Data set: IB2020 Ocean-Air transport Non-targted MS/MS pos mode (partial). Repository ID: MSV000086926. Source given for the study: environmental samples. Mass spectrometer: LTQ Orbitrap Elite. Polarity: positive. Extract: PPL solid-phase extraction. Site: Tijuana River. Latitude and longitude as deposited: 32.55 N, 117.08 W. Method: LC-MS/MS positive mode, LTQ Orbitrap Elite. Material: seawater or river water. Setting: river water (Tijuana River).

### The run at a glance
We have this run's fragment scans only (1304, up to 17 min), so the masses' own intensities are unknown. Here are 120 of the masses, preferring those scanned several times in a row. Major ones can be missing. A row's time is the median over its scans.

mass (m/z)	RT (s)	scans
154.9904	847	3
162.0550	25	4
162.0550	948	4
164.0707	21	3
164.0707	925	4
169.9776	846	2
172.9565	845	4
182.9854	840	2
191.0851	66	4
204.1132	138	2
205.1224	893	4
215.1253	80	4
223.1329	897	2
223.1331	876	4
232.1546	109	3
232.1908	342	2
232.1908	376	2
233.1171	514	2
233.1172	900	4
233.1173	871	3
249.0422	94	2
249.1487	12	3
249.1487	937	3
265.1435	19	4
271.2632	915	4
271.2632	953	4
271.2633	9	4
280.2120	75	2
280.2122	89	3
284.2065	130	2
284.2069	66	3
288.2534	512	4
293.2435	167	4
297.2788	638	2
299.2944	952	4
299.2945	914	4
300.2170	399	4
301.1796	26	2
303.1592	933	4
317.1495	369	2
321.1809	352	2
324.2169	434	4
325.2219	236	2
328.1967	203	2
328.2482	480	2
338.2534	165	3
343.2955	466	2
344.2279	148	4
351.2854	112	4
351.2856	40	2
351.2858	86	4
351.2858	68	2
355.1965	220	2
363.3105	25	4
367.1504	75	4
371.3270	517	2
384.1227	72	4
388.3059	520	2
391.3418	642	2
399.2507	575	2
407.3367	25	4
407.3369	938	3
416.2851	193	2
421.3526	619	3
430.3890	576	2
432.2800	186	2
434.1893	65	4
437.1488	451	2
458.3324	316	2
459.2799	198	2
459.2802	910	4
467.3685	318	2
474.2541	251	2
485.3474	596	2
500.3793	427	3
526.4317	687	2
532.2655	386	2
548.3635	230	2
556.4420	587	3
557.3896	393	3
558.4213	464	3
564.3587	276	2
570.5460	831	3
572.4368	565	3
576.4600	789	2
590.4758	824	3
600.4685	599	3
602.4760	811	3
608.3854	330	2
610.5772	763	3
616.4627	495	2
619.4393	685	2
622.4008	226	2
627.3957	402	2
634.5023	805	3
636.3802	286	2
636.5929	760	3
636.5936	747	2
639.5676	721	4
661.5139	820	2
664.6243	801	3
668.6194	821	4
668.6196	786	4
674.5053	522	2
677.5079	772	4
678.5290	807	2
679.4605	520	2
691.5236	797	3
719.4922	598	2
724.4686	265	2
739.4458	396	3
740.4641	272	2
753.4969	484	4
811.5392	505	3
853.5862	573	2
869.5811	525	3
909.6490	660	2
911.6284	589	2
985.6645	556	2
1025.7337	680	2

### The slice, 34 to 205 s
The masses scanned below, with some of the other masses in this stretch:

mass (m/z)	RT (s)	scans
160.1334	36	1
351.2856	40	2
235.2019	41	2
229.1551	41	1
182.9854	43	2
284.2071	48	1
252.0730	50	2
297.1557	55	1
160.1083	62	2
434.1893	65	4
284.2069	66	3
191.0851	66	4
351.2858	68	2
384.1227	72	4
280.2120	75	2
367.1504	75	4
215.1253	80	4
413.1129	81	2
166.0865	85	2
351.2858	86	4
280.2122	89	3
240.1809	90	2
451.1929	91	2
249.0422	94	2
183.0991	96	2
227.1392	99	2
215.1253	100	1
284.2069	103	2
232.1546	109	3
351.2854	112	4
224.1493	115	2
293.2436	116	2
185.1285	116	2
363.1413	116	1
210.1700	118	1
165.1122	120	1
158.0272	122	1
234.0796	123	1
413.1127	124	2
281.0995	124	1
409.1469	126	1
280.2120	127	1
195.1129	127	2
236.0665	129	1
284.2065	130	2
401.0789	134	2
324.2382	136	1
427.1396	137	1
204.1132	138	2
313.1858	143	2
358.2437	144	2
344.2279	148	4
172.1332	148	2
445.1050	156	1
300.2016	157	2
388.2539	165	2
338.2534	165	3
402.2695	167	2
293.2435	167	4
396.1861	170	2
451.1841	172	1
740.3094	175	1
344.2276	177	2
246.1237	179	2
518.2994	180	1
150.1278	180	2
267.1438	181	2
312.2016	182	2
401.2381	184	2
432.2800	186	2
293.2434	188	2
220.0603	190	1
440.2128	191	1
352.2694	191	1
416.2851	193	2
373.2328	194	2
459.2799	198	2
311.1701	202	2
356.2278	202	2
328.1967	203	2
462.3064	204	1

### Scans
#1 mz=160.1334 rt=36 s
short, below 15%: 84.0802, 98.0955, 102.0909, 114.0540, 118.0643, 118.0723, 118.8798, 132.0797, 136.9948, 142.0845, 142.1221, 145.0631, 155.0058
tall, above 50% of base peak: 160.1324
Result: Tentative composition C8H18NO2+.

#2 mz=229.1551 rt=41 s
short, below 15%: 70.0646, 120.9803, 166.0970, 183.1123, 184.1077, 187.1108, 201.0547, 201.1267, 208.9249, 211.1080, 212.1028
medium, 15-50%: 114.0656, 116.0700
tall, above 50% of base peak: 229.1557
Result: Neutral losses: C2H6O to 183.1123. Fragments with one fitting formula: 116.0700 C5H10NO2+, 70.0646 C4H8N+. Often a marker: 70.0646 (proline immonium); isomers are possible. Formula: undetermined. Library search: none.

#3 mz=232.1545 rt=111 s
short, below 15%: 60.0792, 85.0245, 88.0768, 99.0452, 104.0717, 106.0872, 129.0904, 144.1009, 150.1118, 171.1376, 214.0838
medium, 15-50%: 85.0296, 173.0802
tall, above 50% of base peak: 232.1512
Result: Neutral losses: C3H9N to 173.0802. Fragments with one fitting formula: 173.0802 C8H13O4+, 171.1376 C10H19O2+, 150.1118 C6H16NO3+, 144.1009 C7H14NO2+, 129.0904 C7H13O2+. Formula: undetermined. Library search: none.

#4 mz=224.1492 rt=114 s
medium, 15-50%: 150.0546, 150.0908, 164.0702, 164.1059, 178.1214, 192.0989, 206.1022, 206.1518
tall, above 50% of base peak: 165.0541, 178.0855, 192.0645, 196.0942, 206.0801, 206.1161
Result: Fragments with one fitting formula: 164.1059 C10H14NO+. Formula: undetermined. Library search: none.

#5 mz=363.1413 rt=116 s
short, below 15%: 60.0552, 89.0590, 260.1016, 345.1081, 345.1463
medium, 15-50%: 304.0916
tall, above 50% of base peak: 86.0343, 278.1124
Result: The ion is C12H28O10P+. This scan alone may not settle the call.

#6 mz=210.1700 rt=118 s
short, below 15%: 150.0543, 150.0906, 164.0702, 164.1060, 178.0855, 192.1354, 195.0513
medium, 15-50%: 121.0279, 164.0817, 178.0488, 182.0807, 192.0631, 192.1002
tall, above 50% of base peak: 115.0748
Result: Tentative composition C9H24NO4+. Another ion of the same compound would help confirm this.

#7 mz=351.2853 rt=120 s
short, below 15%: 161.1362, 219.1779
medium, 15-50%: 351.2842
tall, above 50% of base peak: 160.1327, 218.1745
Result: [M+H]+ of C17H38N2O5; best candidate, uncertain: CC(O)COC(C)CN(CCN(CC(C)O)CC(C)O)CC(C)O.
Structure candidates for C17H38N2O5 [M+H]+, most likely first:
CC(O)COC(C)CN(CCN(CC(C)O)CC(C)O)CC(C)O (0.62)
something else (0.38)
Peak formulas, by exact mass:
m/z 160.1327 C8H18NO2+
m/z 218.1745 C11H24NO3+
m/z 351.2842 C17H39N2O5+ (precursor)

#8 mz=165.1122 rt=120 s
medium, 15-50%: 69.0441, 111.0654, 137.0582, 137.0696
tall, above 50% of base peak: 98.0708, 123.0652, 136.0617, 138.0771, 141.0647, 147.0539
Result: The ion is C7H17O4+. This scan alone may not settle the call.

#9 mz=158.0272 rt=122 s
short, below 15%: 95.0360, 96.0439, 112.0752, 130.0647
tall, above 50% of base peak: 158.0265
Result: Likely formula C6H7NO2S ([M+H]+, ion C6H8NO2S+). Class: Pyridines and derivatives.
Structure candidates for C6H7NO2S [M+H]+, most likely first:
2-methylsulfonylpyridine, CS(=O)(=O)c1ccccn1 (0.36)
something else (0.64)
Peak formulas, by exact mass:
m/z 95.0360 C5H5NO+•
m/z 96.0439 C5H6NO+ loss of CH2OS
m/z 158.0265 C6H8NO2S+ (precursor)

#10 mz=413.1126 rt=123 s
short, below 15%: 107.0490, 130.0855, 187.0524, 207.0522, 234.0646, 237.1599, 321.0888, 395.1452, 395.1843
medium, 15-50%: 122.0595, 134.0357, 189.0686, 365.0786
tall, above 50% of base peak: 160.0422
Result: Tentative formulas, best first: C16H21N4O7S+, score 0.67. If right, neutral C16H20N4O7S, [M+H]+. Assuming C16H21N4O7S+: fragment formulas: 321.0888 C15H17N2O4S+, 234.0646 C14H8N3O+, 160.0422 C6H10NO2S+, 130.0855 C6H12NO2+, 122.0595 C7H8NO+, 107.0490 C7H7O+. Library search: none.

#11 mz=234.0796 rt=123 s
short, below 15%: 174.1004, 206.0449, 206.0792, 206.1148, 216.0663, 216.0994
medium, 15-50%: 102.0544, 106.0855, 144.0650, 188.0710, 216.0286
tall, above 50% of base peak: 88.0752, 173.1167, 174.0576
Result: Neutral losses: C2H4O2 to 174.0576. Fragments with one fitting formula: 144.0650 C6H10NO3+, 106.0855 C4H12NO2+, 102.0544 C4H8NO2+, 88.0752 C4H10NO+. Formula: undetermined. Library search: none.

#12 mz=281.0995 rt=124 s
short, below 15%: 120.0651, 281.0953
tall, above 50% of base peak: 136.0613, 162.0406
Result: [M+H]+ of C10H12N6O4; best candidate, uncertain: 3-hydroxy-2-(7H-purin-6-ylcarbamoylamino)butanoic acid, CC(O)C(NC(=O)Nc1ncnc2nc[nH]c12)C(=O)O.
Structure candidates for C10H12N6O4 [M+H]+, most likely first:
3-hydroxy-2-(7H-purin-6-ylcarbamoylamino)butanoic acid, CC(O)C(NC(=O)Nc1ncnc2nc[nH]c12)C(=O)O (0.66)
something else (0.34)
Peak formulas, by exact mass:
m/z 120.0651 C4H10NO3+
m/z 136.0613 C5H6N5+
m/z 162.0406 C6H4N5O+
m/z 281.0953 C10H13N6O4+ (precursor)

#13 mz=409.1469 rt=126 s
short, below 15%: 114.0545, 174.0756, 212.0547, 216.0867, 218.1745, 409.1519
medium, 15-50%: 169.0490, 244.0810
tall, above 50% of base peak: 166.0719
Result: Fragments with one fitting formula: 174.0756 C7H12NO4+, 169.0490 C8H9O4+, 166.0719 C6H8N5O+, 114.0545 C5H8NO2+. Tentative formulas, best first: C16H21N6O7+, score 0.32. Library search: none.

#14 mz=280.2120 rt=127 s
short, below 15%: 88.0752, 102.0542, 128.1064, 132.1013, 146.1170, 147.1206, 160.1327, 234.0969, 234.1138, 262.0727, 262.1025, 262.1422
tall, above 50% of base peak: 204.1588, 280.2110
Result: Likely formula C13H29NO5 ([M+H]+, ion C13H30NO5+). This scan alone may not settle the call.
Peak formulas, by exact mass:
m/z 88.0752 C4H10NO+
m/z 128.1064 C7H14NO+
m/z 146.1170 C7H16NO2+
m/z 160.1327 C8H18NO2+
m/z 204.1588 C10H22NO3+ loss of C3H8O2
m/z 280.2110 C13H30NO5+ (precursor)

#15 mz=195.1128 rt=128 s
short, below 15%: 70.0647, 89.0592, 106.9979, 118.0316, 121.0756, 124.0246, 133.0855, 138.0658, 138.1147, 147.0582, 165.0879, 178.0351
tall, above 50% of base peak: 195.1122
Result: Tentative composition C10H15N2O2+.

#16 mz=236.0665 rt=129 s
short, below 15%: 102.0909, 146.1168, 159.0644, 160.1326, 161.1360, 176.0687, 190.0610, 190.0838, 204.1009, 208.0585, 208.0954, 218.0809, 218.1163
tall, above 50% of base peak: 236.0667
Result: Tentative composition C10H10N3O4+. This spectrum alone may not be enough to confirm it.

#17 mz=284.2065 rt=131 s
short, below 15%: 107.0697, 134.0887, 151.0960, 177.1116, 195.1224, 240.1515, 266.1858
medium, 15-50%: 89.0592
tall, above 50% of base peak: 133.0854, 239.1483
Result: [M+NH4]+ of C12H26O6; best candidate, uncertain: 3,6,9,12,15-Pentaoxaheptadecan-1-ol, CCOCCOCCOCCOCCOCCO. Class: Organooxygen compounds.
Structure candidates for C12H26O6 [M+NH4]+, most likely first:
3,6,9,12,15-Pentaoxaheptadecan-1-ol, CCOCCOCCOCCOCCOCCO (0.54)
something else (0.46)
Peak formulas, by exact mass:
m/z 89.0592 C4H9O2+
m/z 133.0854 C6H13O3+
m/z 151.0960 C6H15O4+
m/z 195.1224 C8H19O5+ loss of C4H11NO
m/z 239.1483 C10H23O6+ loss of C2H7N

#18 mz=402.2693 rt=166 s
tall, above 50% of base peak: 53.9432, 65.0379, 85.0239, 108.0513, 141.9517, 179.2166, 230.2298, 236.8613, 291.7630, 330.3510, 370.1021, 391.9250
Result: Tentative composition C17H40NO9+. This scan alone may not settle the call.

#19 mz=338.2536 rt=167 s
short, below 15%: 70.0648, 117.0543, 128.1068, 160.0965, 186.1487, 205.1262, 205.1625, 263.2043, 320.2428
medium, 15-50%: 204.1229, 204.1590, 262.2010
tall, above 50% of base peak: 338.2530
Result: Likely formula C16H35NO6 ([M+H]+, ion C16H36NO6+).
Peak formulas, by exact mass:
m/z 204.1590 C10H22NO3+
m/z 262.2010 C13H28NO4+ loss of C3H8O2
m/z 338.2530 C16H36NO6+ (precursor)

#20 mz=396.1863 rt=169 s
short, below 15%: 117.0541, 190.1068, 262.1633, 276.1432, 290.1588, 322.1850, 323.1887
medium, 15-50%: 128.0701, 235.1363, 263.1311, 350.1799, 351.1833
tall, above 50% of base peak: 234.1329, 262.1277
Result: Likely formula C16H29NO10 ([M+H]+, ion C16H30NO10+). Class: Carboxylic acids and derivatives.
Structure candidates for C16H29NO10 [M+H]+, most likely first:
COC(=O)COCCOCCN(CCOCCOCC(=O)OC)CC(=O)O (in silico) (0.12)
something else (0.88)
Peak formulas, by exact mass:
m/z 117.0541 C5H9O3+
m/z 128.0701 C6H10NO2+
m/z 190.1068 C8H16NO4+
m/z 234.1329 C10H20NO5+
m/z 262.1277 C11H20NO6+
m/z 262.1633 C12H24NO5+
m/z 276.1432 C12H22NO6+
m/z 290.1588 C13H24NO6+
m/z 322.1850 C14H28NO7+ loss of C2H2O3
m/z 350.1799 C15H28NO8+ loss of CH2O2

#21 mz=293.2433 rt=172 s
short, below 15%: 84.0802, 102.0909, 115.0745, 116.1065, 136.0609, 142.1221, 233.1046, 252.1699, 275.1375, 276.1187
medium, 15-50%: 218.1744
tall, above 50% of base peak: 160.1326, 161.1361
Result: [M+H]+ of C14H32N2O4; probably Edetol, CC(O)CN(CCN(CC(C)O)CC(C)O)CC(C)O or a near isomer. Class: Organonitrogen compounds.
Structure candidates for C14H32N2O4 [M+H]+, most likely first:
Edetol, CC(O)CN(CCN(CC(C)O)CC(C)O)CC(C)O (0.49)
something else (0.51)
Peak formulas, by exact mass:
m/z 84.0802 C5H10N+
m/z 102.0909 C5H12NO+
m/z 115.0745 C6H11O2+
m/z 116.1065 C6H14NO+
m/z 142.1221 C8H16NO+
m/z 160.1326 C8H18NO2+
m/z 218.1744 C11H24NO3+ loss of C3H9NO

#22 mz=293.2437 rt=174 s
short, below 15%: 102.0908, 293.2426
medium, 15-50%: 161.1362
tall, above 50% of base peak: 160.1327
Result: [M+H]+ of C14H32N2O4; best candidate, uncertain: Edetol, CC(O)CN(CCN(CC(C)O)CC(C)O)CC(C)O. Class: Organonitrogen compounds.
Structure candidates for C14H32N2O4 [M+H]+, most likely first:
Edetol, CC(O)CN(CCN(CC(C)O)CC(C)O)CC(C)O (0.53)
something else (0.47)
Peak formulas, by exact mass:
m/z 160.1327 C8H18NO2+
m/z 293.2426 C14H33N2O4+ (precursor)

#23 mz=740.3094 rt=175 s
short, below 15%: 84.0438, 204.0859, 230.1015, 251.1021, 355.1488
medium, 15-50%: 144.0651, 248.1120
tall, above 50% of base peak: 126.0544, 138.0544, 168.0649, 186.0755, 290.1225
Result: Fragments with one fitting formula: 168.0649 C8H10NO3+, 144.0651 C6H10NO3+, 138.0544 C7H8NO2+, 126.0544 C6H8NO2+, 84.0438 C4H6NO+. Tentative formulas, best first: C30H50N3O18+, score 0.16. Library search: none.

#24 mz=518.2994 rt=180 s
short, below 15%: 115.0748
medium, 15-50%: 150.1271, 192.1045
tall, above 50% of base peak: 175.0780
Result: Fragments with one fitting formula: 150.1271 C10H16N+, 115.0748 C6H11O2+. Tentative formulas, best first: C22H48NO10S+, score 0.11. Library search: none.

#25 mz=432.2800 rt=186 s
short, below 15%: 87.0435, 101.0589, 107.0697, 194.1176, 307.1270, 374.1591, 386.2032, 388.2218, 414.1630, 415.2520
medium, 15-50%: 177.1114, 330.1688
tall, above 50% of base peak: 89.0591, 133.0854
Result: Likely Nonaethylene glycol, OCCOCCOCCOCCOCCOCCOCCOCCOCCO (C18H38O10, [M+NH4]+). Class: Organooxygen compounds.
Structure candidates for C18H38O10 [M+NH4]+, most likely first:
Nonaethylene glycol, OCCOCCOCCOCCOCCOCCOCCOCCOCCO (0.84)
something else (0.16)
Peak formulas, by exact mass:
m/z 87.0435 C4H7O2+
m/z 89.0591 C4H9O2+ from *CCOCCO
m/z 107.0697 C4H11O3+ from *OCCOCCO
m/z 133.0854 C6H13O3+ from *CCOCCOCCO
m/z 177.1114 C8H17O4+ from *CCOCCOCCOCCO
m/z 194.1176 C11H16NO2+

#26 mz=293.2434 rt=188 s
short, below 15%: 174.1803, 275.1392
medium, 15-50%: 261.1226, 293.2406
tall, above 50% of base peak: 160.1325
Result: Likely Edetol, CC(O)CN(CCN(CC(C)O)CC(C)O)CC(C)O (C14H32N2O4, [M+H]+). Class: Organonitrogen compounds. This scan alone may not settle the call.
Structure candidates for C14H32N2O4 [M+H]+, most likely first:
Edetol, CC(O)CN(CCN(CC(C)O)CC(C)O)CC(C)O (0.88)
something else (0.12)
Peak formulas, by exact mass:
m/z 160.1325 C8H18NO2+ from *CCN(CC(C)O)CC(C)O
m/z 293.2406 C14H33N2O4+ (precursor)

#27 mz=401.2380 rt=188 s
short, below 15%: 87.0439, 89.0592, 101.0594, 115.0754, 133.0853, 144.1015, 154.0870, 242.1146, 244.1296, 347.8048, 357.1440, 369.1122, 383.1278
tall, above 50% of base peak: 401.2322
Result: Fragments with one fitting formula: 144.1015 C7H14NO2+, 133.0853 C6H13O3+, 101.0594 C5H9O2+, 89.0592 C4H9O2+, 87.0439 C4H7O2+. Often a marker: 133.0853 (polyethylene glycol unit), 89.0592 (polyethylene glycol unit); isomers are possible. Formula: undetermined. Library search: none.

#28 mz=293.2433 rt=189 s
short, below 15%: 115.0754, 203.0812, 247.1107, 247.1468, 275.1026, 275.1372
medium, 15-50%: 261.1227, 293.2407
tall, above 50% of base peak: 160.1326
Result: Tentatively Edetol, CC(O)CN(CCN(CC(C)O)CC(C)O)CC(C)O or a related isomer (C14H32N2O4, [M+H]+).
Structure candidates for C14H32N2O4 [M+H]+, most likely first:
Edetol, CC(O)CN(CCN(CC(C)O)CC(C)O)CC(C)O (0.35)
something else (0.65)
Peak formulas, by exact mass:
m/z 115.0754 C6H11O2+
m/z 160.1326 C8H18NO2+
m/z 293.2407 C14H33N2O4+ (precursor)

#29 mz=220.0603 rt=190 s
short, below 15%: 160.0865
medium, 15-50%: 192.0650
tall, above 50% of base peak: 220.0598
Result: Likely formula C11H9NO4 ([M+H]+, ion C11H10NO4+). Class: Quinolines and derivatives.
Structure candidates for C11H9NO4 [M+H]+, most likely first:
4-hydroxy-8-methoxyquinoline-2-carboxylic acid, COc1cccc2c(O)cc(C(=O)O)nc12 (0.42)
COc1cc(C(=O)O)nc2c(O)cccc12 (0.04)
7-Methoxy-4-oxo-1,4-dihydroquinoline-2-carboxylic acid, COc1ccc2c(=O)cc(C(=O)O)[nH]c2c1 (0.04)
6-Methoxykynurenic acid, COc1ccc2[nH]c(C(=O)O)cc(=O)c2c1 (0.03)
something else (0.47)
Peak formulas, by exact mass:
m/z 192.0650 C10H10NO3+ loss of CO
m/z 220.0598 C11H10NO4+ (precursor)

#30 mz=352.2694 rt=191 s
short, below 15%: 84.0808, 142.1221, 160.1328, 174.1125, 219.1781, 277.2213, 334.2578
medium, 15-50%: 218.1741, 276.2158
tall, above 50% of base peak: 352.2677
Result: Likely formula C17H37NO6 ([M+H]+, ion C17H38NO6+). Class: Organooxygen compounds.
Peak formulas, by exact mass:
m/z 84.0808 C5H10N+
m/z 142.1221 C8H16NO+
m/z 160.1328 C8H18NO2+
m/z 174.1125 C8H16NO3+
m/z 218.1741 C11H24NO3+
m/z 276.2158 C14H30NO4+ loss of C3H8O2
m/z 334.2578 C17H36NO5+ loss of H2O
m/z 352.2677 C17H38NO6+ (precursor)

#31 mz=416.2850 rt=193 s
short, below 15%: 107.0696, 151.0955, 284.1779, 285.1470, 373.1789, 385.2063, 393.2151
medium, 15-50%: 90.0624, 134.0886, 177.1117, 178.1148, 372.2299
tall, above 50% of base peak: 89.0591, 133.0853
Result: Likely formula C18H38O9 ([M+NH4]+, ion C18H42NO9+). Class: Organooxygen compounds.
Structure candidates for C18H38O9 [M+NH4]+, most likely first:
3,6,9,12,15,18,21,24-octaoxahexacosan-1-ol, CCOCCOCCOCCOCCOCCOCCOCCOCCO (0.48)
OCCOCCOCCOCCCCOCCOCCOCCOCCO (0.06)
something else (0.46)
Peak formulas, by exact mass:
m/z 89.0591 C4H9O2+
m/z 133.0853 C6H13O3+
m/z 151.0955 C6H15O4+
m/z 177.1117 C8H17O4+

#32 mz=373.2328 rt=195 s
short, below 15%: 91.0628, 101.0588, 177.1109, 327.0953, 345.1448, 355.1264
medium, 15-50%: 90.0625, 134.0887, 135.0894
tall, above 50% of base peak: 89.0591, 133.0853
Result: Fragments with one fitting formula: 133.0853 C6H13O3+, 101.0588 C5H9O2+, 89.0591 C4H9O2+. Often a marker: 133.0853 (polyethylene glycol unit), 89.0591 (polyethylene glycol unit); isomers are possible. Tentative formulas, best first: C18H33N2O6+, score 0.22. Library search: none.

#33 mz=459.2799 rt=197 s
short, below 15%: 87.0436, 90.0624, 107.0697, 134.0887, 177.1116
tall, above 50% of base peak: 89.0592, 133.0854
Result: [M+H]+ of C20H42O11; best candidate, uncertain: decaethylene glycol, OCCOCCOCCOCCOCCOCCOCCOCCOCCOCCO. Class: Organooxygen compounds.
Structure candidates for C20H42O11 [M+H]+, most likely first:
decaethylene glycol, OCCOCCOCCOCCOCCOCCOCCOCCOCCOCCO (0.70)
something else (0.30)
Peak formulas, by exact mass:
m/z 87.0436 C4H7O2+
m/z 89.0592 C4H9O2+
m/z 107.0697 C4H11O3+
m/z 133.0854 C6H13O3+
m/z 177.1116 C8H17O4+

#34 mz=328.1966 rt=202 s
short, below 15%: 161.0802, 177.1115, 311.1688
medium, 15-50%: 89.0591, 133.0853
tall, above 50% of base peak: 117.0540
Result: Likely COC(=O)COCCOCCOCCOCCOCCO (C13H26O8, [M+NH4]+). Class: Carboxylic acids and derivatives.
Structure candidates for C13H26O8 [M+NH4]+, most likely first:
COC(=O)COCCOCCOCCOCCOCCO (0.73)
something else (0.27)
Peak formulas, by exact mass:
m/z 89.0591 C4H9O2+ from *CCOCCO
m/z 117.0540 C5H9O3+
m/z 133.0853 C6H13O3+ from *CCOCCOCCO
m/z 161.0802 C7H13O4+
m/z 177.1115 C8H17O4+ from *CCOCCOCCOCCO
m/z 311.1688 C13H27O8+ loss of NH3

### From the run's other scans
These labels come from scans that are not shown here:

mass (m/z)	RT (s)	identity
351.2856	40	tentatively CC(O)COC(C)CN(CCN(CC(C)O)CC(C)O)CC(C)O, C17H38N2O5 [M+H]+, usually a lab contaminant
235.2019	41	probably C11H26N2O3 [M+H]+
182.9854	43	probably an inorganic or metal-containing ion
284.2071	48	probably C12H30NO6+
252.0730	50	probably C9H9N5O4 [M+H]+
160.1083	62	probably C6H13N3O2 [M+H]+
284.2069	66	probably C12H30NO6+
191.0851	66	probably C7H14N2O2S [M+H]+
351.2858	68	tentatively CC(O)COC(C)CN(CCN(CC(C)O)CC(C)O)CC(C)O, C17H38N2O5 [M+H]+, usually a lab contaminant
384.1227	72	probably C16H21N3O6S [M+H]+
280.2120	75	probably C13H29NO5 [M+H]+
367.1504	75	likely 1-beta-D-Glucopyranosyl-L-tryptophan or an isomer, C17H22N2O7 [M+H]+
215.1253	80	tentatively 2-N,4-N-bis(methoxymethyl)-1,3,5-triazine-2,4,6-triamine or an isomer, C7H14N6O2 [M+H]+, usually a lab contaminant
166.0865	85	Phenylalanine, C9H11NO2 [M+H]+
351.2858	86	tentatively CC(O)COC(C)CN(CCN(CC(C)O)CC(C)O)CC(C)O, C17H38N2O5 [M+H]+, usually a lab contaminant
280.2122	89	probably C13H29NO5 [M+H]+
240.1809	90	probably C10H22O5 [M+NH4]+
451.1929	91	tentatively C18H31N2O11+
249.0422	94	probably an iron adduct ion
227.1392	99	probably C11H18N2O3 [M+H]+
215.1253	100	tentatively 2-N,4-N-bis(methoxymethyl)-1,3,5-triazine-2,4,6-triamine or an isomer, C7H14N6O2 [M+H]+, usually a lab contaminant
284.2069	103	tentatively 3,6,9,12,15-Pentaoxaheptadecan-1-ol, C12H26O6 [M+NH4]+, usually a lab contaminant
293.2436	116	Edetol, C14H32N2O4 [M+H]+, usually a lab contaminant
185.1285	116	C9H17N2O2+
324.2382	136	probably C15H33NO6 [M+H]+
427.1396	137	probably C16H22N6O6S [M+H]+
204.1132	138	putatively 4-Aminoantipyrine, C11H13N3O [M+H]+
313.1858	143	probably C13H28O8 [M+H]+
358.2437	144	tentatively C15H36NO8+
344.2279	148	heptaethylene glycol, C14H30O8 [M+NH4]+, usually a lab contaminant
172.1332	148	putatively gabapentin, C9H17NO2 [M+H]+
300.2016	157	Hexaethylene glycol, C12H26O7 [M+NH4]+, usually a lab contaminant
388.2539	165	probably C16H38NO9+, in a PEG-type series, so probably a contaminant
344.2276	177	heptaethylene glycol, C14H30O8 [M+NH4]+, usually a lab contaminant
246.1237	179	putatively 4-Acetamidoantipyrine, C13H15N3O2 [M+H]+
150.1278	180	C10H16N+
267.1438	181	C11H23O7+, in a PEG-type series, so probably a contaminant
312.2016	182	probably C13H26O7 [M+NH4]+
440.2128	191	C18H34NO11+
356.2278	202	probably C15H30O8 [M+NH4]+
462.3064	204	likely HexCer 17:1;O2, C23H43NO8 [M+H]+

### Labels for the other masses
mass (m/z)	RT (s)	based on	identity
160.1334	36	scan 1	tentatively C8H18NO2+
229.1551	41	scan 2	unknown
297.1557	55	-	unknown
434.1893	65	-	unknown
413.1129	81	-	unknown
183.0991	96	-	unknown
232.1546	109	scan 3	unknown
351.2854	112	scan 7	tentatively CC(O)COC(C)CN(CCN(CC(C)O)CC(C)O)CC(C)O, C17H38N2O5 [M+H]+, usually a lab contaminant
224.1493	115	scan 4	unknown
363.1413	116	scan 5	probably C12H28O10P+
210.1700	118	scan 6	tentatively C9H24NO4+
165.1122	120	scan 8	probably C7H17O4+
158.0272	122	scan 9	probably C6H7NO2S [M+H]+
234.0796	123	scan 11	unknown
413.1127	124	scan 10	unknown
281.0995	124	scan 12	tentatively 3-hydroxy-2-(7H-purin-6-ylcarbamoylamino)butanoic acid, C10H12N6O4 [M+H]+
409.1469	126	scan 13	unknown
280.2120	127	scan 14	probably C13H29NO5 [M+H]+
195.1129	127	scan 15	tentatively C10H15N2O2+
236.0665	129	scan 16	tentatively C10H10N3O4+
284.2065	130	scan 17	tentatively 3,6,9,12,15-Pentaoxaheptadecan-1-ol, C12H26O6 [M+NH4]+, usually a lab contaminant
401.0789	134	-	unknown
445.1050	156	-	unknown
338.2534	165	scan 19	probably C16H35NO6 [M+H]+
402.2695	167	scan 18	tentatively C17H40NO9+
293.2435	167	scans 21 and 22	likely Edetol or an isomer, C14H32N2O4 [M+H]+, usually a lab contaminant
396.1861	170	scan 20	probably C16H29NO10 [M+H]+
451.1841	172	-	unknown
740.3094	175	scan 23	unknown
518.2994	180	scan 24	unknown
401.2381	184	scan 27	unknown
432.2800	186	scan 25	likely Nonaethylene glycol, C18H38O10 [M+NH4]+, usually a lab contaminant
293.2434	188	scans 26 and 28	likely Edetol, C14H32N2O4 [M+H]+, usually a lab contaminant
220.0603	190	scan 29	probably C11H9NO4 [M+H]+
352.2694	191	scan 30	probably C17H37NO6 [M+H]+
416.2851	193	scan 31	probably C18H38O9 [M+NH4]+, in a PEG-type series, so probably a contaminant
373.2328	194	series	probably a PEG-type polymer or detergent, one of a series with steps of C2H4O
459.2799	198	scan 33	tentatively decaethylene glycol, C20H42O11 [M+H]+, usually a lab contaminant
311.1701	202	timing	probably [M+H]+ of the molecule that gives 328.1967 (likely COC(=O)COCCOCCOCCOCCOCCO), usually a lab contaminant
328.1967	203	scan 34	likely COC(=O)COCCOCCOCCOCCOCCO, C13H26O8 [M+NH4]+, usually a lab contaminant

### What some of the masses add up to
- At 203 s, 2 masses probably come from one molecule, likely COC(=O)COCCOCCOCCOCCOCCO (C13H26O8), usually a lab contaminant: 328.1967 [M+NH4]+ and 311.1701 [M+H]+.